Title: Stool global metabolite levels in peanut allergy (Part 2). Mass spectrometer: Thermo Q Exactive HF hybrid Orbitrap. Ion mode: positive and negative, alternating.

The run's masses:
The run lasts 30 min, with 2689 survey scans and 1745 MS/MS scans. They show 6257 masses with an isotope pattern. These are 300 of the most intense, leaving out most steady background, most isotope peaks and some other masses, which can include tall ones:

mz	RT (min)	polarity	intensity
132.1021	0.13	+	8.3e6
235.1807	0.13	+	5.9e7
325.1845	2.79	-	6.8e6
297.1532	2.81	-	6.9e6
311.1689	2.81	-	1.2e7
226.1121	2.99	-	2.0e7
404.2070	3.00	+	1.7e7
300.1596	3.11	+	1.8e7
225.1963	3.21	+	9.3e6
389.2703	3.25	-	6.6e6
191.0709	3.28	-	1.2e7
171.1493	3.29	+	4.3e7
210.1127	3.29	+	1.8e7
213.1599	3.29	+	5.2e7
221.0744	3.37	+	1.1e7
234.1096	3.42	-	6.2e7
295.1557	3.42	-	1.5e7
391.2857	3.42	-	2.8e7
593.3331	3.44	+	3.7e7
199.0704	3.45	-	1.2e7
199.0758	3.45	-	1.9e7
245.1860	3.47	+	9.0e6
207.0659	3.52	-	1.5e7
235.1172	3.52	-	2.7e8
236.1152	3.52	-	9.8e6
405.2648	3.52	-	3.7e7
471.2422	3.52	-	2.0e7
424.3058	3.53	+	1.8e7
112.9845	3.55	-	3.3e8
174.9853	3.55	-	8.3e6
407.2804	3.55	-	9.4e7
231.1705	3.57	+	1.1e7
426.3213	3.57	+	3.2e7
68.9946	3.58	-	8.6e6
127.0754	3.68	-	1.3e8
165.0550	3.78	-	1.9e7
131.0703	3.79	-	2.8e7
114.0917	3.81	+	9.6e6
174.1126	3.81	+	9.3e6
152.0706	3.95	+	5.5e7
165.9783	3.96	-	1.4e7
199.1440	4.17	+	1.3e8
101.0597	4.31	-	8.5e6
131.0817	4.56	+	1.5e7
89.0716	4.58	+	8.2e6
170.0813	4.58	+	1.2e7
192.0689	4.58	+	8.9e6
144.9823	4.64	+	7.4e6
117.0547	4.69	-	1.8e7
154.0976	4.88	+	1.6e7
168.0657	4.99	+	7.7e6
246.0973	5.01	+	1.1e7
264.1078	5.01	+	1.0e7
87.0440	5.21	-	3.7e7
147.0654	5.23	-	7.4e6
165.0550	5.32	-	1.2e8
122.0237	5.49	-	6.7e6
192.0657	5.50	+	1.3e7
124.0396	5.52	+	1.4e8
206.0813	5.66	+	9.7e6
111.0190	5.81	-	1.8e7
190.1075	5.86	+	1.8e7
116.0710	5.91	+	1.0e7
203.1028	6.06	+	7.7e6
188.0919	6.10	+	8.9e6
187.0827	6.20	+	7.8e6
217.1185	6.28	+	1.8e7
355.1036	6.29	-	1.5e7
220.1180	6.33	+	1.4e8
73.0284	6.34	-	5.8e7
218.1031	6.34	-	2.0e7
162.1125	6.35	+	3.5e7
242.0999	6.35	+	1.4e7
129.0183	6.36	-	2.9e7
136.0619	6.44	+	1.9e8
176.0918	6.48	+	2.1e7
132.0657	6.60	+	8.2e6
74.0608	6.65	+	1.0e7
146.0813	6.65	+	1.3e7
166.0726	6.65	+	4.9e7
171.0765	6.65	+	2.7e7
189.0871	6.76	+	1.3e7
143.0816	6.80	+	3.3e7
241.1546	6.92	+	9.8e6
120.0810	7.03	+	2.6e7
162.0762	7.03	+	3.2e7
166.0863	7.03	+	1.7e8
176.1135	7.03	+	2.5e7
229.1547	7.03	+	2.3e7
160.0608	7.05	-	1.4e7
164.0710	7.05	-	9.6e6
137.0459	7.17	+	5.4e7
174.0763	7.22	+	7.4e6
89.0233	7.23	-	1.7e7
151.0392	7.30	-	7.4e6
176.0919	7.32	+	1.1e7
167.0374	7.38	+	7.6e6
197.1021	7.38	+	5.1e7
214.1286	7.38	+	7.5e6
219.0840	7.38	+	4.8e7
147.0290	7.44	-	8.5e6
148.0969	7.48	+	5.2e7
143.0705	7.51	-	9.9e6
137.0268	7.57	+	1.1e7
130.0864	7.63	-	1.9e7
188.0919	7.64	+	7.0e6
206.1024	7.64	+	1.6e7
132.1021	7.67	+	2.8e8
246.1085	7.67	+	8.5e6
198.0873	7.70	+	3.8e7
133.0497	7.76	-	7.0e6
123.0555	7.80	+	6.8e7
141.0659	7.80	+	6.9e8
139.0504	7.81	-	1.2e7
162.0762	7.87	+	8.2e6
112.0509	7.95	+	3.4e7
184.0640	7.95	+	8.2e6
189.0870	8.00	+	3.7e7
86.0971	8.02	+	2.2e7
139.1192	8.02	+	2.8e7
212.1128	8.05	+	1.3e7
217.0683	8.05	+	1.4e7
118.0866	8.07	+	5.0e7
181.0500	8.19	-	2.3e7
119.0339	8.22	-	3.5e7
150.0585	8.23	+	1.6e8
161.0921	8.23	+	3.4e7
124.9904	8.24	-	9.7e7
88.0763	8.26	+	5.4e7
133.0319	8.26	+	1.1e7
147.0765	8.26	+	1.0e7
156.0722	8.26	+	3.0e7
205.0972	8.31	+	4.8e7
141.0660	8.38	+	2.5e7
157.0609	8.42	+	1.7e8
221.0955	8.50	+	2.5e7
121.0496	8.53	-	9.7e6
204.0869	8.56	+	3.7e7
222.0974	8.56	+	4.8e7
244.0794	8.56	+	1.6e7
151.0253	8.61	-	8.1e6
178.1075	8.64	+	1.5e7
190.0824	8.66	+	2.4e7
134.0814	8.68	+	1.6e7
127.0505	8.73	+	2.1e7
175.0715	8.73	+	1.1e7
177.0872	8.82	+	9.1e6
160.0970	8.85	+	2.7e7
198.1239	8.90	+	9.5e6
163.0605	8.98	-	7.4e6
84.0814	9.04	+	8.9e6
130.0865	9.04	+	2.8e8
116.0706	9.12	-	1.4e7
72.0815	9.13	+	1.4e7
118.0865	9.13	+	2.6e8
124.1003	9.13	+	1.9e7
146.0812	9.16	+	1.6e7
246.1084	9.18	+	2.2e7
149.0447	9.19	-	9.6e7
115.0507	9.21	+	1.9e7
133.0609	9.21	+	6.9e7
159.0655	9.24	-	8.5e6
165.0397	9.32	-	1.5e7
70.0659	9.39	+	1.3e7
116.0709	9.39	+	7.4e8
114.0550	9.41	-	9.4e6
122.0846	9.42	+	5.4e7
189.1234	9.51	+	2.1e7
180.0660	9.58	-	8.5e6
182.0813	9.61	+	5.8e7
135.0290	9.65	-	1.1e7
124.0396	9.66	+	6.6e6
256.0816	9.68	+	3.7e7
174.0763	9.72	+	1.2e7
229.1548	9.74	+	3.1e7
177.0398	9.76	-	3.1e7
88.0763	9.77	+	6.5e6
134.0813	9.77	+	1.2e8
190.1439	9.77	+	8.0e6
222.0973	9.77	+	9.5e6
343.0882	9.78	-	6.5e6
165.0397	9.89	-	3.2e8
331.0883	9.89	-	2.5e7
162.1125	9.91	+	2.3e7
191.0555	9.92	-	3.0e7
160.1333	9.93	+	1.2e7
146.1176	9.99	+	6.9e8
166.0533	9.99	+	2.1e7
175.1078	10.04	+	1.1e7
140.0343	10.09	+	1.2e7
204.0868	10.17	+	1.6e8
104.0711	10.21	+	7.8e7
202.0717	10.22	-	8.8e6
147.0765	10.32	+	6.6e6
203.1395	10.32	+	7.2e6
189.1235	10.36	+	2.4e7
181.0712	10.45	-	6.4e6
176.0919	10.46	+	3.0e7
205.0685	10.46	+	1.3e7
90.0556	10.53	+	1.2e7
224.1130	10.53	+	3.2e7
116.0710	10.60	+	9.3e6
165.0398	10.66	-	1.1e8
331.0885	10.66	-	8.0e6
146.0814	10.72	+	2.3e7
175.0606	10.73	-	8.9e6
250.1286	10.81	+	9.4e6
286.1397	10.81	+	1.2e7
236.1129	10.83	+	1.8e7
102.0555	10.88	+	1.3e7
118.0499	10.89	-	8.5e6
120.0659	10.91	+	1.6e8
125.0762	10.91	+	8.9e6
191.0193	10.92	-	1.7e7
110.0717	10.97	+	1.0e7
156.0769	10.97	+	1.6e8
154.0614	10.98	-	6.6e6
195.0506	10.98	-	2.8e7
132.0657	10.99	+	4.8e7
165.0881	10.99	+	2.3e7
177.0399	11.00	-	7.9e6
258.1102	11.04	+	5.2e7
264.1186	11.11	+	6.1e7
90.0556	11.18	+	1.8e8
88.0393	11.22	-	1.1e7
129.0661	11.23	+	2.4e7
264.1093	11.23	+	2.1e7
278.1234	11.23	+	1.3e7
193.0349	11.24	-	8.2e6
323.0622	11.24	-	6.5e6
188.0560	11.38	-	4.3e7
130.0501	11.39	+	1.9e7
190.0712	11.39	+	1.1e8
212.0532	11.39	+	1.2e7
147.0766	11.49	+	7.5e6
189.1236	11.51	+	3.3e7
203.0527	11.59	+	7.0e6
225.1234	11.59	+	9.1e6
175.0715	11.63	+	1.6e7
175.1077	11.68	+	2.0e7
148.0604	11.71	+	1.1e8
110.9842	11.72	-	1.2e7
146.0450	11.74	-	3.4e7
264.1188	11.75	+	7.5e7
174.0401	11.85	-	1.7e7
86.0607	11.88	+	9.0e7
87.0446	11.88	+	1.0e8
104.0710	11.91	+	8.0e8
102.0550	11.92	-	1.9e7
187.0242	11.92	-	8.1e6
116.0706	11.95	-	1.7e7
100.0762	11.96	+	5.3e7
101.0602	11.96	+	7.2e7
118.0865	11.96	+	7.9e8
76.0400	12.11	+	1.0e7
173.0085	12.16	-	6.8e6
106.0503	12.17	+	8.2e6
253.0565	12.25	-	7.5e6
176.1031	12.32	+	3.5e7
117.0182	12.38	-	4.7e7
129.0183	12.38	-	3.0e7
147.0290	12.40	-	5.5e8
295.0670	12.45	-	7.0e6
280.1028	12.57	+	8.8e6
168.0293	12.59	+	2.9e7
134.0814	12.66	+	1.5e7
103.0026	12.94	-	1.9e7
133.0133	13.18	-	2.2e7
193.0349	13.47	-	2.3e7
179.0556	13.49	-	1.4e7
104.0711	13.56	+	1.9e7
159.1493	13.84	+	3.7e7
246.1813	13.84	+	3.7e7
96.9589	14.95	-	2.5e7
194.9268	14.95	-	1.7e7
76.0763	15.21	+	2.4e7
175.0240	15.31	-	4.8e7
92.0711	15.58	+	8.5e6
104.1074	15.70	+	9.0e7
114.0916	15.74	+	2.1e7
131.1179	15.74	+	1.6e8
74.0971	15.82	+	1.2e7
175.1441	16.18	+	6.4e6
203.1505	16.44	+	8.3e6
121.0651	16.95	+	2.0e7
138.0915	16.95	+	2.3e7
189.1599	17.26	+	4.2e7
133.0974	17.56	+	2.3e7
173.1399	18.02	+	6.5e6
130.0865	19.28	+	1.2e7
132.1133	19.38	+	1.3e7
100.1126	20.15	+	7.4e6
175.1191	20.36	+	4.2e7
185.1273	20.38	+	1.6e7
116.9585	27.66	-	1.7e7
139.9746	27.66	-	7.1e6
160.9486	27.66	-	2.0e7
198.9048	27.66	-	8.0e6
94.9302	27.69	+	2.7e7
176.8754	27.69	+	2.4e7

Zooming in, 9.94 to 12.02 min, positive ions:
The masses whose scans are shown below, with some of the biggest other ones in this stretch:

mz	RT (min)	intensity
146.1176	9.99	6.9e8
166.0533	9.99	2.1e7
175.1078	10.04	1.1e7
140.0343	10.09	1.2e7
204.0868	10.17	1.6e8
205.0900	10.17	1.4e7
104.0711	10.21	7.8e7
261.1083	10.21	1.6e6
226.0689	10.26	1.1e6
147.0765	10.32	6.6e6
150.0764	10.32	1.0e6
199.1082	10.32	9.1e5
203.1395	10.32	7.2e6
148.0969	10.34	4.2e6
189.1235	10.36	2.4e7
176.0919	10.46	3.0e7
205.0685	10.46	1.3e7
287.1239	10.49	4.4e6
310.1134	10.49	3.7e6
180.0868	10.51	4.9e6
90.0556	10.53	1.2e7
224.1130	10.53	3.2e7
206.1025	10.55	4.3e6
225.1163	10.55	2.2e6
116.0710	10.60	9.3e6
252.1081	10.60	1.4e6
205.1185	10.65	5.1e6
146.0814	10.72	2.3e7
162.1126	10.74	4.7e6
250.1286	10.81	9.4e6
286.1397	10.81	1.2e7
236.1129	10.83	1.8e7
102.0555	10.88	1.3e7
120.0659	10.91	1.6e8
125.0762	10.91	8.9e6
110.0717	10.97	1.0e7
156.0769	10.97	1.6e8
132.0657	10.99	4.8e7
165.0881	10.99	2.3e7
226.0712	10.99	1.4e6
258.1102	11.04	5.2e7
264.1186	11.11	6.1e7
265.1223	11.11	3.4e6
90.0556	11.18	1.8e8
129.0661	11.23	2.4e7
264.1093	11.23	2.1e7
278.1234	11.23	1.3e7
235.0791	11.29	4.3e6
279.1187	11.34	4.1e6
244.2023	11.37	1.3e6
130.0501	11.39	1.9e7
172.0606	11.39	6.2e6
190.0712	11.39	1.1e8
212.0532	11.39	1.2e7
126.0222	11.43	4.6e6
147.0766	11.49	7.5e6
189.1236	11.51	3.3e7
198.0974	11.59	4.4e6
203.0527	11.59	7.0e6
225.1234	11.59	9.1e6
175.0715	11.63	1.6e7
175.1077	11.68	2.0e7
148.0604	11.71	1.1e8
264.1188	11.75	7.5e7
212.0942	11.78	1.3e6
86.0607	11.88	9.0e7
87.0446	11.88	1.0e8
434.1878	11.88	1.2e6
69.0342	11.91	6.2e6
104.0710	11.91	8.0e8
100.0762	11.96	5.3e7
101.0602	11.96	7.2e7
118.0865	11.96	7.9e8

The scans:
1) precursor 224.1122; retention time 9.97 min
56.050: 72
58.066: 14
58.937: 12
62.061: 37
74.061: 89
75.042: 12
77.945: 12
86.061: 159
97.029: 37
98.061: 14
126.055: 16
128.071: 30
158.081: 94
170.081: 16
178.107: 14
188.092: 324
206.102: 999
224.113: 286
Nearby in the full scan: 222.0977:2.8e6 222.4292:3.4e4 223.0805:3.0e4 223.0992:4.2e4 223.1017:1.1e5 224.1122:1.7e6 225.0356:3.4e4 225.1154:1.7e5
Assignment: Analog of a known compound (CC(NC(C=O)C(O)C(O)C(O)CO)C(O)O); mass difference -30.0106, -CH2O. 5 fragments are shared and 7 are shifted. That gives C8H17NO6 ([M+H]+). The formula is firmer than the structure.
Peaks: 224.113 = C8H18NO6+ precursor; 206.102 = C8H16NO5+ (H2O lost); 188.092 = C8H14NO4+ (2 H2O lost); 170.081 = C8H12NO3+ (3 H2O lost); 158.081 = C7H12NO3+; 128.071 = C6H10NO2+; 126.055 = C6H8NO2+; 98.061 = C5H8NO+; 97.029 = C5H5O2+; 86.061 = C4H8NO+; 74.061 = C3H8NO+; 62.061 = C2H8NO+

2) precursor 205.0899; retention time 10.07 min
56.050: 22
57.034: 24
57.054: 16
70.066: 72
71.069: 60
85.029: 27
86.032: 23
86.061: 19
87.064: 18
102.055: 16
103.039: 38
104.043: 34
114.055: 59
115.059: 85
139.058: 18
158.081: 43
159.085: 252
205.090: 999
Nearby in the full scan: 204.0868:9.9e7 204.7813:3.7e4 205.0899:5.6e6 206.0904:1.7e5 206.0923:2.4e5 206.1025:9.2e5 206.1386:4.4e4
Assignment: Precursor loses CH2O2 to 159.085. Small ions: 103.039 C4H7O3+, 85.029 C4H5O2+, 57.034 C3H5O+.

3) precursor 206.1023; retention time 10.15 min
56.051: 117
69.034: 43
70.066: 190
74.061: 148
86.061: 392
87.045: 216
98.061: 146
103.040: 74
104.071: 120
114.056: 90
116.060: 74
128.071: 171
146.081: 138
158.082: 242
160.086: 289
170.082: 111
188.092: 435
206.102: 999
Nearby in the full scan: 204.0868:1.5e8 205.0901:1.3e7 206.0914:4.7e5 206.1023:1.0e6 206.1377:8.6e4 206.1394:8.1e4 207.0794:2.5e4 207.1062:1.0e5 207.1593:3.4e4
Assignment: Precursor loses H2O to 188.092, 2 H2O to 170.082, C2H4O2 to 146.081, C5H8O4 to 74.061. Small ions: 158.082 C7H12NO3+, 146.081 C6H12NO3+, 128.071 C6H10NO2+, 114.056 C5H8NO2+, 104.071 C4H10NO2+, 103.040 C4H7O3+, 98.061 C5H8NO+, 87.045 C4H7O2+, 86.061 C4H8NO+, 74.061 C3H8NO+, 70.066 C4H8N+, 69.034 C4H5O+. Often a marker: 70.066 (proline immonium); isomers are possible.

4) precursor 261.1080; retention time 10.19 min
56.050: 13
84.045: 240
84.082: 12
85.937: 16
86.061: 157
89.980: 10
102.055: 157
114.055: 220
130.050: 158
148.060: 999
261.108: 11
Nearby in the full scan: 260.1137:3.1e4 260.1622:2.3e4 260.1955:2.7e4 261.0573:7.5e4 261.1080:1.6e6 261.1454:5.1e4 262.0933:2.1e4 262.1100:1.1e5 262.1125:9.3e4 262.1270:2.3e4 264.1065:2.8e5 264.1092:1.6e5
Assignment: Likely formula C10H16N2O6 ([M+H]+, ion C10H17N2O6+).
Peaks: 261.108 = C10H17N2O6+ precursor; 148.060 = C5H10NO4+; 130.050 = C5H8NO3+; 114.055 = C5H8NO2+; 102.055 = C4H8NO2+; 86.061 = C4H8NO+; 84.045 = C4H6NO+
Possible structures for C10H16N2O6 [M+H]+ (probability): 2-[[(2S)-2-acetamidopropanoyl]amino]pentanedioic acid, CC(=O)NC(C)C(=O)NC(CCC(=O)O)C(=O)O (in silico) 20%; not listed 80%

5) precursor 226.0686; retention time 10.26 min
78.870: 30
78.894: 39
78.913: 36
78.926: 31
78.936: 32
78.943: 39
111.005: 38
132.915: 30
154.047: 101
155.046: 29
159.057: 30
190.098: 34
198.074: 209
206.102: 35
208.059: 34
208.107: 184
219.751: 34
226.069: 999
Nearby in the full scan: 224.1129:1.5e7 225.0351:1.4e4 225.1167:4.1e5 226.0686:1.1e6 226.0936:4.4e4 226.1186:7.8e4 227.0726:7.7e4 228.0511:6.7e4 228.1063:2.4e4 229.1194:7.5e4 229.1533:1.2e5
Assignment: Precursor loses H2O to 208.059, CO to 198.074.

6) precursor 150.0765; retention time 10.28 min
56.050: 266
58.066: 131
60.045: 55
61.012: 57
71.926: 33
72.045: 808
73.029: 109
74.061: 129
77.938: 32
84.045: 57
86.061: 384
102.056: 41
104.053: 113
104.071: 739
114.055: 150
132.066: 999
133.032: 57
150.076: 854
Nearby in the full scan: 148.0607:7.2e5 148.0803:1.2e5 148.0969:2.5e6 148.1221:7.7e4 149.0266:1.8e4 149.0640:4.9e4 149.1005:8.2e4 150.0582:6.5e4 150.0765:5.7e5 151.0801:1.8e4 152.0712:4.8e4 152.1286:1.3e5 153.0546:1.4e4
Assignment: Likely formula C5H11NO4 ([M+H]+, ion C5H12NO4+).
Peaks: 150.076 = C5H12NO4+ precursor; 132.066 = C5H10NO3+ (H2O lost); 114.055 = C5H8NO2+ (2 H2O lost); 104.071 = C4H10NO2+ (CH2O2 lost); 102.056 = C4H8NO2+ (CH4O2 lost); 86.061 = C4H8NO+ (CH2O2 + H2O lost); 84.045 = C4H6NO+; 74.061 = C3H8NO+ (C2H4O3 lost); 73.029 = C3H5O2+ (C2H7NO2 lost); 72.045 = C3H6NO+ (C2H6O3 lost); 60.045 = C2H6NO+ (C3H6O3 lost); 58.066 = C3H8N+ (C2H4O4 lost); 56.050 = C3H6N+ (C2H6O4 lost)
Possible structures for C5H11NO4 [M+H]+ (probability): 3-amino-5-(hydroxymethyl)oxolane-2,4-diol, NC1C(O)OC(CO)C1O 15%; 4-amino-4-deoxy-arabinopyranose, NC1COC(O)C(O)C1O 10%; 3-amino-2,4,5-trihydroxypentanal, NC(C(O)C=O)C(O)CO 10%; 2-amino-3,4,5-trihydroxypentanal, NC(C=O)C(O)C(O)CO 6%; 5-iminopentane-1,2,3,4-tetrol, N=CC(O)C(O)C(O)CO 4%; not listed 55%

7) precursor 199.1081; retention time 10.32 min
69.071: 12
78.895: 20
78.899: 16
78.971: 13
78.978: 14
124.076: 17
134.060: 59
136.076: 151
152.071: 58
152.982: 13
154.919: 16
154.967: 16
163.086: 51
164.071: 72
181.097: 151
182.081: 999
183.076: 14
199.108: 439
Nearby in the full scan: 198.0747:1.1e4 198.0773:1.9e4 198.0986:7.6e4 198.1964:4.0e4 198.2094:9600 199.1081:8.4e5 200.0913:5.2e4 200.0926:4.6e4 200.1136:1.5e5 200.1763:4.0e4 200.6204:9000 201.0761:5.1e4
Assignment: Ion formula C9H15N2O3+; adduct and structure open.
Peaks: 199.108 = C9H15N2O3+ precursor; 182.081 = C9H12NO3+ (NH3 lost); 181.097 = C9H13N2O2+ (H2O lost); 164.071 = C9H10NO2+ (H2O + NH3 lost); 163.086 = C9H11N2O+ (2 H2O lost); 152.071 = C8H10NO2+ (CH5NO lost); 136.076 = C8H10NO+ (CH5NO2 lost); 134.060 = C8H8NO+

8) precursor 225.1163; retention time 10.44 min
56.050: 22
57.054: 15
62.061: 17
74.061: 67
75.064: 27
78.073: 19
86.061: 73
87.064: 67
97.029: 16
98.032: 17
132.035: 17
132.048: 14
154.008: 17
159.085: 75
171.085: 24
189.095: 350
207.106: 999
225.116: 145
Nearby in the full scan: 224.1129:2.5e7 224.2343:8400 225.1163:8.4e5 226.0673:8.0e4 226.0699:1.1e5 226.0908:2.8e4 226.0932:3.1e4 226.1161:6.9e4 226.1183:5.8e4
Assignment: Ion formula C8H18NO6+; adduct and structure open. What was isolated is the M+1 isotope of that ion.

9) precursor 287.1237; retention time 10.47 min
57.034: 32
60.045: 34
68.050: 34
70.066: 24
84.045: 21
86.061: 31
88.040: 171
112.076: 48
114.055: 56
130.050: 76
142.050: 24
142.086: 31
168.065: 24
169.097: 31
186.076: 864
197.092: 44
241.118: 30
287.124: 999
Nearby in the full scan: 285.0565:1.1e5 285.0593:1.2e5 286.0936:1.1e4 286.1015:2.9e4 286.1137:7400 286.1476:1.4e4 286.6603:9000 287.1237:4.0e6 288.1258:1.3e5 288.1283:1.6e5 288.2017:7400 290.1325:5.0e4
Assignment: Ion formula C12H19N2O6+; adduct and structure open.
Peaks: 287.124 = C12H19N2O6+ precursor; 197.092 = C9H13N2O3+ (C3H6O3 lost); 186.076 = C8H12NO4+; 130.050 = C5H8NO3+; 114.055 = C5H8NO2+; 112.076 = C6H10NO+; 88.040 = C3H6NO2+

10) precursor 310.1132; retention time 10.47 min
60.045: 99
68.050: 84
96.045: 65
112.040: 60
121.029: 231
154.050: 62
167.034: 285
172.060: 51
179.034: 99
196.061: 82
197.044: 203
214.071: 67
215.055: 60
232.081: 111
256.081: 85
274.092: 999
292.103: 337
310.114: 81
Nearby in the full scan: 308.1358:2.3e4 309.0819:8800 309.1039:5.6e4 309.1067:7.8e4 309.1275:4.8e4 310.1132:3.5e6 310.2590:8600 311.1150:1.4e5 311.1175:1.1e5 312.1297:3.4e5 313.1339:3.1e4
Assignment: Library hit: N-acetylneuraminate; C11H19NO9; [M+H]+; CC(=O)NC1C(O)CC(O)(C(=O)O)OC1C(O)C(O)CO. Alternative with the same formula: Aceneuramic acid (CC(=O)NC(C(O)CC(=O)C(=O)O)C(O)C(O)C(O)CO).
Peaks: 310.114 = C11H20NO9+ precursor; 292.103 = C11H18NO8+ (H2O lost); 274.092 = C11H16NO7+ (2 H2O lost); 256.081 = C11H14NO6+ (3 H2O lost); 232.081 = C9H14NO6+ (C2H6O3 lost); 215.055 = C9H11O6+; 214.071 = C9H12NO5+; 197.044 = C9H9O5+; 196.061 = C9H10NO4+; 179.034 = C9H7O4+; 172.060 = C7H10NO4+; 167.034 = C8H7O4+; 154.050 = C7H8NO3+; 121.029 = C7H5O2+; 112.040 = C5H6NO2+; 96.045 = C5H6NO+; 68.050 = C4H6N+; 60.045 = C2H6NO+

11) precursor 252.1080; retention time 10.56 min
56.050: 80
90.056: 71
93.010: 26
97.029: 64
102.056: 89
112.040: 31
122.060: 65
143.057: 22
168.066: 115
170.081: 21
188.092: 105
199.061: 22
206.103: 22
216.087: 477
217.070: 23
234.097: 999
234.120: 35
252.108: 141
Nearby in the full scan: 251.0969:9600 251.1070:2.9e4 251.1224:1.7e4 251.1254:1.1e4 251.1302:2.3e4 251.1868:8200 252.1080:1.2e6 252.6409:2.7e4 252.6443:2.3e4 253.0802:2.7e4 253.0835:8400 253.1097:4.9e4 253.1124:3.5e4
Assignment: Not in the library, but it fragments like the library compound (O=CC(NCC(O)CO)C(O)C(O)C(O)CO) offset by -2.0157 = -H2. 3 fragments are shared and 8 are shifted. Likely C9H17NO7, observed as [M+H]+. The formula is firmer than the structure.
Peaks: 252.108 = C9H18NO7+ precursor; 234.097 = C9H16NO6+ (H2O lost); 216.087 = C9H14NO5+ (2 H2O lost); 188.092 = C8H14NO4+ (CH2O2 + H2O lost); 170.081 = C8H12NO3+; 168.066 = C8H10NO3+; 112.040 = C5H6NO2+; 102.056 = C4H8NO2+; 97.029 = C5H5O2+; 90.056 = C3H8NO2+

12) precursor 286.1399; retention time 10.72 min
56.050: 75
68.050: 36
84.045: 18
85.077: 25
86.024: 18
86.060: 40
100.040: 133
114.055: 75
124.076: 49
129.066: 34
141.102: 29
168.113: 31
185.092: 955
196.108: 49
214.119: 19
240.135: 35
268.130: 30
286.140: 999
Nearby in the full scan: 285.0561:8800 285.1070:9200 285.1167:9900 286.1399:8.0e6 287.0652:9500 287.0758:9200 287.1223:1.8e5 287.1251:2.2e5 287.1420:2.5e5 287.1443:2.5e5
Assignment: Ion formula C12H20N3O5+; adduct and structure open.
Peaks: 286.140 = C12H20N3O5+ precursor; 196.108 = C9H14N3O2+ (C3H6O3 lost); 185.092 = C8H13N2O3+; 124.076 = C7H10NO+; 114.055 = C5H8NO2+; 100.040 = C4H6NO2+; 86.060 = C4H8NO+; 56.050 = C3H6N+

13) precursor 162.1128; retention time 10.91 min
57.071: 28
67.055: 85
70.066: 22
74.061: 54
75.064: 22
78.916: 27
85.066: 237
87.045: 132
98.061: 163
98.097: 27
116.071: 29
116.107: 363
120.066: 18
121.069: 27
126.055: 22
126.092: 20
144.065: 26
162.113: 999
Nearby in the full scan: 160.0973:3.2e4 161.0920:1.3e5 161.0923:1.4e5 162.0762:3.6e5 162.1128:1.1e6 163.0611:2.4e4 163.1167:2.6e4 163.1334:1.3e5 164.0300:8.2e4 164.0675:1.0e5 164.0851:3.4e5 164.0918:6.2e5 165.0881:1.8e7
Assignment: Ion formula C7H16NO3+; adduct and structure open.
Peaks: 162.113 = C7H16NO3+ precursor; 126.092 = C7H12NO+ (2 H2O lost); 120.066 = C4H10NO3+ (C3H6 lost); 116.107 = C6H14NO+ (CH2O2 lost); 116.071 = C5H10NO2+ (C2H6O lost); 98.097 = C6H12N+ (CH2O2 + H2O lost); 98.061 = C5H8NO+; 87.045 = C4H7O2+ (C3H9NO lost); 85.066 = C5H9O+ (C2H7NO2 lost); 74.061 = C3H8NO+ (C4H8O2 lost); 70.066 = C4H8N+ (C3H8O3 lost); 67.055 = C5H7+; 57.071 = C4H9+

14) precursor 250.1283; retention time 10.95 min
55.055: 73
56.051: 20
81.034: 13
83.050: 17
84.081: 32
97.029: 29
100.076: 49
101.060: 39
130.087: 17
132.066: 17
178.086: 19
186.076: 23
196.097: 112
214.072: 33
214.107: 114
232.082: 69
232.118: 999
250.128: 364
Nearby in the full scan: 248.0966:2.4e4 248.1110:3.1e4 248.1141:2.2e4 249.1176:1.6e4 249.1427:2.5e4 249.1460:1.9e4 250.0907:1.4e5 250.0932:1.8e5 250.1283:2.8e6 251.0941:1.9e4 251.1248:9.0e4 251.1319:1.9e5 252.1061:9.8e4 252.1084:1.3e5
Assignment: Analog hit: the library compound | CCNC(C=O)C(O)C(O)C(O)CO | [M+H]+ | delta +42.0106 | +C2H2O. 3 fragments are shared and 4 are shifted. Ion C10H20NO6+, neutral C10H19NO6. Treat the relationship as a lead only.
Peaks: 250.128 = C10H20NO6+ precursor; 232.118 = C10H18NO5+ (H2O lost); 214.107 = C10H16NO4+ (2 H2O lost); 196.097 = C10H14NO3+ (3 H2O lost); 130.087 = C6H12NO2+; 100.076 = C5H10NO+; 84.081 = C5H10N+

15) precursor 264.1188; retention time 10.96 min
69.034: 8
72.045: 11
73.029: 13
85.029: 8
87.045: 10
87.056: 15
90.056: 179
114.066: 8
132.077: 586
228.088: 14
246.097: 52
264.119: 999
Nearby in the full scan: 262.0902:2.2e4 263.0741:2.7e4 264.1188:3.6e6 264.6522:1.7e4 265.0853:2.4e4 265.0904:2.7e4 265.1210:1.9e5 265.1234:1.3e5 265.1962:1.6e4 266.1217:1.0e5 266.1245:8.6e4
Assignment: Likely formula C9H17N3O6 ([M+H]+, ion C9H18N3O6+).
Peaks: 264.119 = C9H18N3O6+ precursor; 132.077 = C4H10N3O2+; 90.056 = C3H8NO2+
Possible structures for C9H17N3O6 [M+H]+ (probability): Creatine riboside, CN(CC(=O)O)C(N)=NC1OC(CO)C(O)C1O 31%; CN(CC(=O)OC1OCC(O)C(O)C1O)C(=N)N (in silico) 3%; not listed 66%

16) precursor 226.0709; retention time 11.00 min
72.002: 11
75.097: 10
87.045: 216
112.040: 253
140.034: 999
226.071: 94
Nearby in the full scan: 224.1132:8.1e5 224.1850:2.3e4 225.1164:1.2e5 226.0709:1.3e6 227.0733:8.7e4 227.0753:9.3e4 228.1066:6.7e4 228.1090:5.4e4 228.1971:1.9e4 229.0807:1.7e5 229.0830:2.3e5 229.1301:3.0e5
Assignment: Likely formula C10H11NO5 ([M+H]+, ion C10H12NO5+).
Peaks: 226.071 = C10H12NO5+ precursor; 140.034 = C6H6NO3+ (C4H6O2 lost); 112.040 = C5H6NO2+; 87.045 = C4H7O2+
Possible structures for C10H11NO5 [M+H]+ (probability): O=C(O)CCCOC(=O)c1cccnc1O (in silico) 14%; not listed 86%

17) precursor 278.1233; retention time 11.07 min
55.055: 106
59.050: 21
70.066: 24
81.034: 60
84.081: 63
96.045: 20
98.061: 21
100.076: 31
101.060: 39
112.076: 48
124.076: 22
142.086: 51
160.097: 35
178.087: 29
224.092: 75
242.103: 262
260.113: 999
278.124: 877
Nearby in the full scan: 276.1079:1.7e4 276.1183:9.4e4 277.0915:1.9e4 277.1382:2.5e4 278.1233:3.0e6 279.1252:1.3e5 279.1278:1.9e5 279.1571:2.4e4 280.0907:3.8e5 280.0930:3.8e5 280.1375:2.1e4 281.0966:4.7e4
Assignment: Likely formula C11H19NO7 ([M+H]+, ion C11H20NO7+).
Peaks: 278.124 = C11H20NO7+ precursor; 260.113 = C11H18NO6+ (H2O lost); 242.103 = C11H16NO5+ (2 H2O lost); 224.092 = C11H14NO4+ (3 H2O lost); 142.086 = C7H12NO2+; 112.076 = C6H10NO+; 84.081 = C5H10N+; 81.034 = C5H5O+; 55.055 = C4H7+

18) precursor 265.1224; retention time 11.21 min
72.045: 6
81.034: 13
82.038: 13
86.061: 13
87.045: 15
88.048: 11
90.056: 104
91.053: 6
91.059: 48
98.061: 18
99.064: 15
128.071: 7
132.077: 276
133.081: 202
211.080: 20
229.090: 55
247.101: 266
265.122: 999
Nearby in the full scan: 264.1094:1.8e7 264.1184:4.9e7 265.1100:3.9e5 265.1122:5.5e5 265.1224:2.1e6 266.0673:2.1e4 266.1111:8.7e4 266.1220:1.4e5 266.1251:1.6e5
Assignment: Best ion formula, uncertain: C9H18N3O6+. What was isolated is the M+1 isotope of that ion.

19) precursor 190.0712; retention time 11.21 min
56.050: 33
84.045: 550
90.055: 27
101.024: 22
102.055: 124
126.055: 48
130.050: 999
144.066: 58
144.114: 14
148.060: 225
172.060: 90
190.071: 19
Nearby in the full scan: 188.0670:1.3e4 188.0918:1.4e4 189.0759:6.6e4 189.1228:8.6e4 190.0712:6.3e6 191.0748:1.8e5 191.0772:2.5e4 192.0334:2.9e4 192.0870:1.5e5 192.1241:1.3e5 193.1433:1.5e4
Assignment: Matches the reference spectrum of N-acetyl-dl-glutamic acid. Formula C7H11NO5, ion [M+H]+, structure CC(=O)NC(CCC(=O)O)C(=O)O.
Peaks: 190.071 = C7H12NO5+ precursor; 172.060 = C7H10NO4+ (H2O lost); 148.060 = C5H10NO4+ (C2H2O lost); 144.066 = C6H10NO3+ (CH2O2 lost); 130.050 = C5H8NO3+ (*CC(NC(C)=O)C(=O)O); 126.055 = C6H8NO2+ (CH2O2 + H2O lost); 102.055 = C4H8NO2+ (C3H4O3 lost); 84.045 = C4H6NO+; 56.050 = C3H6N+

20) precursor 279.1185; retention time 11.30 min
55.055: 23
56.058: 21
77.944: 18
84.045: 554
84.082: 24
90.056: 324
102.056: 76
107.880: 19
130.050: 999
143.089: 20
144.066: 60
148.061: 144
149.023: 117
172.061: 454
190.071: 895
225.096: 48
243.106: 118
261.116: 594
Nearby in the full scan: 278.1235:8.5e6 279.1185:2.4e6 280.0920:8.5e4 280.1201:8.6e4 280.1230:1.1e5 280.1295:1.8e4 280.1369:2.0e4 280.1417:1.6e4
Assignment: Best ion formula, uncertain: C10H19N2O7+.
Peaks: 190.071 = C7H12NO5+ (C3H7NO2 lost); 172.061 = C7H10NO4+; 149.023 = C8H5O3+; 148.061 = C5H10NO4+; 144.066 = C6H10NO3+; 130.050 = C5H8NO3+; 102.056 = C4H8NO2+; 90.056 = C3H8NO2+; 84.045 = C4H6NO+

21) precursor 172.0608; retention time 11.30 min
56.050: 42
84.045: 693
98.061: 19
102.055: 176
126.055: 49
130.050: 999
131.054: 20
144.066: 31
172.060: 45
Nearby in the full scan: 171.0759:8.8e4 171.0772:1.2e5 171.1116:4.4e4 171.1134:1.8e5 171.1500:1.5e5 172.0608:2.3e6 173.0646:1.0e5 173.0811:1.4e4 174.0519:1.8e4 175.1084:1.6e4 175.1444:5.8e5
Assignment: Appears at about the same time as scan 19, and together they fit one molecule, C7H11NO5, as [M+H]+ there and [M+H-H2O]+ here. That would make the ion C7H10NO4+.
Peaks: 172.060 = C7H10NO4+ precursor; 130.050 = C5H8NO3+ (C2H2O lost); 126.055 = C6H8NO2+ (CH2O2 lost); 102.055 = C4H8NO2+ (C3H2O2 lost); 84.045 = C4H6NO+ (C3H4O3 lost); 56.050 = C3H6N+

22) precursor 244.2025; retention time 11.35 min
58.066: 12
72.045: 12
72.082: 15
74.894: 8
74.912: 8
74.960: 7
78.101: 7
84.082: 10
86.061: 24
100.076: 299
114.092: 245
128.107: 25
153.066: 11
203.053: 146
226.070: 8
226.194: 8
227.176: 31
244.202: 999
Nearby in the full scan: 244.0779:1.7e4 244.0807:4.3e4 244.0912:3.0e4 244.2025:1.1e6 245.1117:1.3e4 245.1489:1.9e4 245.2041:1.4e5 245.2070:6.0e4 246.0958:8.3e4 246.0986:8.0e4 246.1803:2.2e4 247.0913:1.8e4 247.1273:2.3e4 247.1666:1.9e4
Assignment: Ion formula C12H26N3O2+; adduct and structure open. Likely class: Carboxylic acids and derivatives.
Peaks: 244.202 = C12H26N3O2+ precursor; 227.176 = C12H23N2O2+ (NH3 lost); 128.107 = C7H14NO+; 114.092 = C6H12NO+; 100.076 = C5H10NO+; 86.061 = C4H8NO+; 72.082 = C4H10N+; 72.045 = C3H6NO+; 58.066 = C3H8N+

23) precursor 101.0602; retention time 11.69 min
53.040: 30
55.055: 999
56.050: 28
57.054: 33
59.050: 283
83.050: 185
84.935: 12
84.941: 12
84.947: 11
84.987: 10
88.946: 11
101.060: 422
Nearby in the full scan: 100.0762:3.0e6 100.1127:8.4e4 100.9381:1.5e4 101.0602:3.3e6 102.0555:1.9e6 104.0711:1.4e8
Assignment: Likely formula C5H8O2 ([M+H]+, ion C5H9O2+).
Peaks: 101.060 = C5H9O2+ precursor; 83.050 = C5H7O+ (H2O lost); 59.050 = C3H7O+ (C2H2O lost); 55.055 = C4H7+ (CH2O2 lost)
Possible structures for C5H8O2 [M+H]+ (probability): 5-valerolactone, O=C1CCCCO1 44%; Gamma-Valerolactone, CC1CCC(=O)O1 5%; not listed 51%

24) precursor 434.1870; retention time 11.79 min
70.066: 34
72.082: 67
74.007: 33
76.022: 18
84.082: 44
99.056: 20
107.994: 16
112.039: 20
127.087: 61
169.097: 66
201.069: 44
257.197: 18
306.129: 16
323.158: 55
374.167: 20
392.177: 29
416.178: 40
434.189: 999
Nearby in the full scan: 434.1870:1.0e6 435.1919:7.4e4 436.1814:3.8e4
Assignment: Likely formula C17H31N5O4S2 ([M+H]+, ion C17H32N5O4S2+).
Peaks: 434.189 = C17H32N5O4S2+ precursor; 416.178 = C17H30N5O3S2+ (H2O lost); 392.177 = C15H30N5O3S2+ (C2H2O lost); 374.167 = C15H28N5O2S2+ (C2H4O2 lost); 323.158 = C12H27N4O2S2+; 306.129 = C12H24N3O2S2+; 257.197 = C12H25N4O2+; 169.097 = C8H13N2O2+; 127.087 = C6H11N2O+; 112.039 = C5H6NO2+; 107.994 = C2H6NS2+; 99.056 = C4H7N2O+; 84.082 = C5H10N+; 76.022 = C2H6NS+; 74.007 = C2H4NS+; 72.082 = C4H10N+; 70.066 = C4H8N+

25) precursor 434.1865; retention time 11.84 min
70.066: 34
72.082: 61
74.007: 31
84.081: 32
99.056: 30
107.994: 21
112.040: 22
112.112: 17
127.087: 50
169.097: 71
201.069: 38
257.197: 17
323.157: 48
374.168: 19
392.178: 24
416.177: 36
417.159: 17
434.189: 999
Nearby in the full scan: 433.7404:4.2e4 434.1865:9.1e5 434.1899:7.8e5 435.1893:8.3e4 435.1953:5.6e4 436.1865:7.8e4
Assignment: Likely formula C17H31N5O4S2 ([M+H]+, ion C17H32N5O4S2+).
Peaks: 434.189 = C17H32N5O4S2+ precursor; 416.177 = C17H30N5O3S2+ (H2O lost); 392.178 = C15H30N5O3S2+ (C2H2O lost); 374.168 = C15H28N5O2S2+ (C2H4O2 lost); 323.157 = C12H27N4O2S2+; 257.197 = C12H25N4O2+; 169.097 = C8H13N2O2+; 127.087 = C6H11N2O+; 112.112 = C7H14N+; 112.040 = C5H6NO2+; 107.994 = C2H6NS2+; 99.056 = C4H7N2O+; 84.081 = C5H10N+; 74.007 = C2H4NS+; 72.082 = C4H10N+; 70.066 = C4H8N+

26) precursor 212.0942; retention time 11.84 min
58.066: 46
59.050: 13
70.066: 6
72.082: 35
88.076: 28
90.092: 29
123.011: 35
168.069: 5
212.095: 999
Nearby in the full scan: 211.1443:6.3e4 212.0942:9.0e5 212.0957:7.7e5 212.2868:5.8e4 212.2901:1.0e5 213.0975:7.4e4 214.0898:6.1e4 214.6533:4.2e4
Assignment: Ion formula C7H18NO4S+; adduct and structure open.
Peaks: 212.095 = C7H18NO4S+ precursor; 168.069 = C5H14NO3S+ (C2H4O lost); 123.011 = C3H7O3S+ (C4H11NO lost); 90.092 = C4H12NO+; 88.076 = C4H10NO+; 72.082 = C4H10N+; 70.066 = C4H8N+; 59.050 = C3H7O+; 58.066 = C3H8N+

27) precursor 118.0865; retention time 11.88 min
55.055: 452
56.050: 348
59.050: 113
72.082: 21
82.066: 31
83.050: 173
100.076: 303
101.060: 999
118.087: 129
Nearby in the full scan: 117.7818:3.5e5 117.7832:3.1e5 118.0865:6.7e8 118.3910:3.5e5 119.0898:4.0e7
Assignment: [M+H]+ of C5H11NO2. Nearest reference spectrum 5-aminopentanoate, NCCCCC(=O)O; the fit is partial, so an isomer is as likely. The spectrum does not separate it from 3-Amino-2,2-dimethylpropanoic acid (CC(C)(CN)C(=O)O).
Peaks: 118.087 = C5H12NO2+ precursor; 101.060 = C5H9O2+ (NH3 lost); 100.076 = C5H10NO+ (H2O lost); 83.050 = C5H7O+ (H2O + NH3 lost); 82.066 = C5H8N+ (2 H2O lost); 72.082 = C4H10N+ (CH2O2 lost); 59.050 = C3H7O+ (C2H5NO lost); 56.050 = C3H6N+ (C2H6O2 lost); 55.055 = C4H7+ (CH5NO2 lost)

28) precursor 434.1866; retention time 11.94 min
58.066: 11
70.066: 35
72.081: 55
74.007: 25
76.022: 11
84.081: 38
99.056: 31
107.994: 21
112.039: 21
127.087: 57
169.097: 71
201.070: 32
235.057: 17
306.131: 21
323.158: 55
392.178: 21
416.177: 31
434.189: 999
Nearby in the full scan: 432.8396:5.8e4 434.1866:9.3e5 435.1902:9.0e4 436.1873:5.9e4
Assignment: Likely formula C17H31N5O4S2 ([M+H]+, ion C17H32N5O4S2+). Likely class: Carboxylic acids and derivatives.
Peaks: 434.189 = C17H32N5O4S2+ precursor; 416.177 = C17H30N5O3S2+ (H2O lost); 392.178 = C15H30N5O3S2+ (C2H2O lost); 323.158 = C12H27N4O2S2+; 306.131 = C12H24N3O2S2+; 169.097 = C8H13N2O2+; 127.087 = C6H11N2O+; 112.039 = C5H6NO2+; 107.994 = C2H6NS2+; 99.056 = C4H7N2O+; 84.081 = C5H10N+; 76.022 = C2H6NS+; 74.007 = C2H4NS+; 72.081 = C4H10N+; 70.066 = C4H8N+; 58.066 = C3H8N+

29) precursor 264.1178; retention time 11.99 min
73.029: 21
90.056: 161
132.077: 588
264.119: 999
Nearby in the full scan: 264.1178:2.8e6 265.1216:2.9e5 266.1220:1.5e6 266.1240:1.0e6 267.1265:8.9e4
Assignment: Likely formula C9H17N3O6 ([M+H]+, ion C9H18N3O6+).
Peaks: 264.119 = C9H18N3O6+ precursor; 132.077 = C4H10N3O2+; 90.056 = C3H8NO2+
Possible structures for C9H17N3O6 [M+H]+ (probability): Creatine riboside, CN(CC(=O)O)C(N)=NC1OC(CO)C(O)C1O 35%; CN(CC(=O)OC1OCC(O)C(O)C1O)C(=N)N (in silico) 3%; not listed 62%

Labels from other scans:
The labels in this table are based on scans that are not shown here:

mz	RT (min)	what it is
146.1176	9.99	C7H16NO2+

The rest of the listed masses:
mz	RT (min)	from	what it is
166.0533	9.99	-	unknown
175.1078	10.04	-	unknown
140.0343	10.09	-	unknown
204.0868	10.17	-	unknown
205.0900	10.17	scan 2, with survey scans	probably an isotope peak of 204.0868
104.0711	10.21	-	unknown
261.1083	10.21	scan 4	probably C10H16N2O6 [M+H]+
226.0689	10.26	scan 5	unknown
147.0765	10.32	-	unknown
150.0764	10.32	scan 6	probably C5H11NO4 [M+H]+
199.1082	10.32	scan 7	C9H15N2O3+
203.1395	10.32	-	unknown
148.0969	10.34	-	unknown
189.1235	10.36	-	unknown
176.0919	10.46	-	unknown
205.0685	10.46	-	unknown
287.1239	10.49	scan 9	C12H19N2O6+
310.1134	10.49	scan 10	putatively N-acetylneuraminate or an isomer, C11H19NO9 [M+H]+
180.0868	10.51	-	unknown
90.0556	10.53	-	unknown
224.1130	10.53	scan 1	probably C8H17NO6 [M+H]+
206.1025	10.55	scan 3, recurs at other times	unknown (perhaps background, or a peak's tail)
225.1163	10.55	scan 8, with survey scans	probably an isotope peak of 224.1130
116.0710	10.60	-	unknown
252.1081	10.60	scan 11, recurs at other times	probably C9H17NO7 [M+H]+ (perhaps background, or a peak's tail)
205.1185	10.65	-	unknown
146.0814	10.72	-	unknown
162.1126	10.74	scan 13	C7H16NO3+
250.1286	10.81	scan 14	probably C10H19NO6 [M+H]+
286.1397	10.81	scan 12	C12H20N3O5+
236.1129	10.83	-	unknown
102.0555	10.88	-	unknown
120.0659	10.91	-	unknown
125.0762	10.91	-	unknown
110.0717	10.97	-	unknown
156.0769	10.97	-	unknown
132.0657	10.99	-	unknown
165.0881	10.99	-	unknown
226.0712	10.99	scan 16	probably C10H11NO5 [M+H]+
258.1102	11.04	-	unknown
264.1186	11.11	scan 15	probably C9H17N3O6 [M+H]+
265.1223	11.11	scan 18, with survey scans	probably an isotope peak of 264.1186
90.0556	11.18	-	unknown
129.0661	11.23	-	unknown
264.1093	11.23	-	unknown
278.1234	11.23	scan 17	probably C11H19NO7 [M+H]+
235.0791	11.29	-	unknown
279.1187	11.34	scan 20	tentatively C10H19N2O7+
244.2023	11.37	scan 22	C12H26N3O2+
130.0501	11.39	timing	probably an in-source fragment of the molecule that gives 190.0712 (putatively N-acetyl-dl-glutamic acid)
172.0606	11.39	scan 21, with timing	probably [M+H-H2O]+ of the molecule that gives 190.0712 (putatively N-acetyl-dl-glutamic acid)
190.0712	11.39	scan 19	putatively N-acetyl-dl-glutamic acid, C7H11NO5 [M+H]+
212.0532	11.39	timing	probably [M+Na]+ of the molecule that gives 190.0712 (putatively N-acetyl-dl-glutamic acid)
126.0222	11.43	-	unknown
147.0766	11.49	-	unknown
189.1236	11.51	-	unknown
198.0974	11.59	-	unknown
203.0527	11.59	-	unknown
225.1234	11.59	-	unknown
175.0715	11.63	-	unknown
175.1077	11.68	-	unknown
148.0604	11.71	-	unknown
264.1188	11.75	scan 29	probably C9H17N3O6 [M+H]+
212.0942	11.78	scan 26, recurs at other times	C7H18NO4S+ (perhaps background, or a peak's tail)
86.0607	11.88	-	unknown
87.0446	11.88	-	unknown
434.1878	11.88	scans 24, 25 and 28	probably C17H31N5O4S2 [M+H]+
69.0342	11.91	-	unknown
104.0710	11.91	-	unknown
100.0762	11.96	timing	probably [M+H-H2O]+ of the molecule that gives 118.0865 (tentatively 5-aminopentanoate or an isomer)
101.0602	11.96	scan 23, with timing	probably [M+H-NH3]+ of the molecule that gives 118.0865 (tentatively 5-aminopentanoate or an isomer)
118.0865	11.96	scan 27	tentatively 5-aminopentanoate or an isomer, C5H11NO2 [M+H]+

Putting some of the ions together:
- At 11.39 min, 4 masses probably come from one molecule, putatively N-acetyl-dl-glutamic acid (C7H11NO5): 190.0712 [M+H]+, 212.0532 [M+Na]+, 172.0606 [M+H-H2O]+ and 130.0501 fragment.
- At 11.96 min, 3 masses probably come from one molecule, tentatively 5-aminopentanoate or an isomer (C5H11NO2): 118.0865 [M+H]+, 100.0762 [M+H-H2O]+ and 101.0602 [M+H-NH3]+.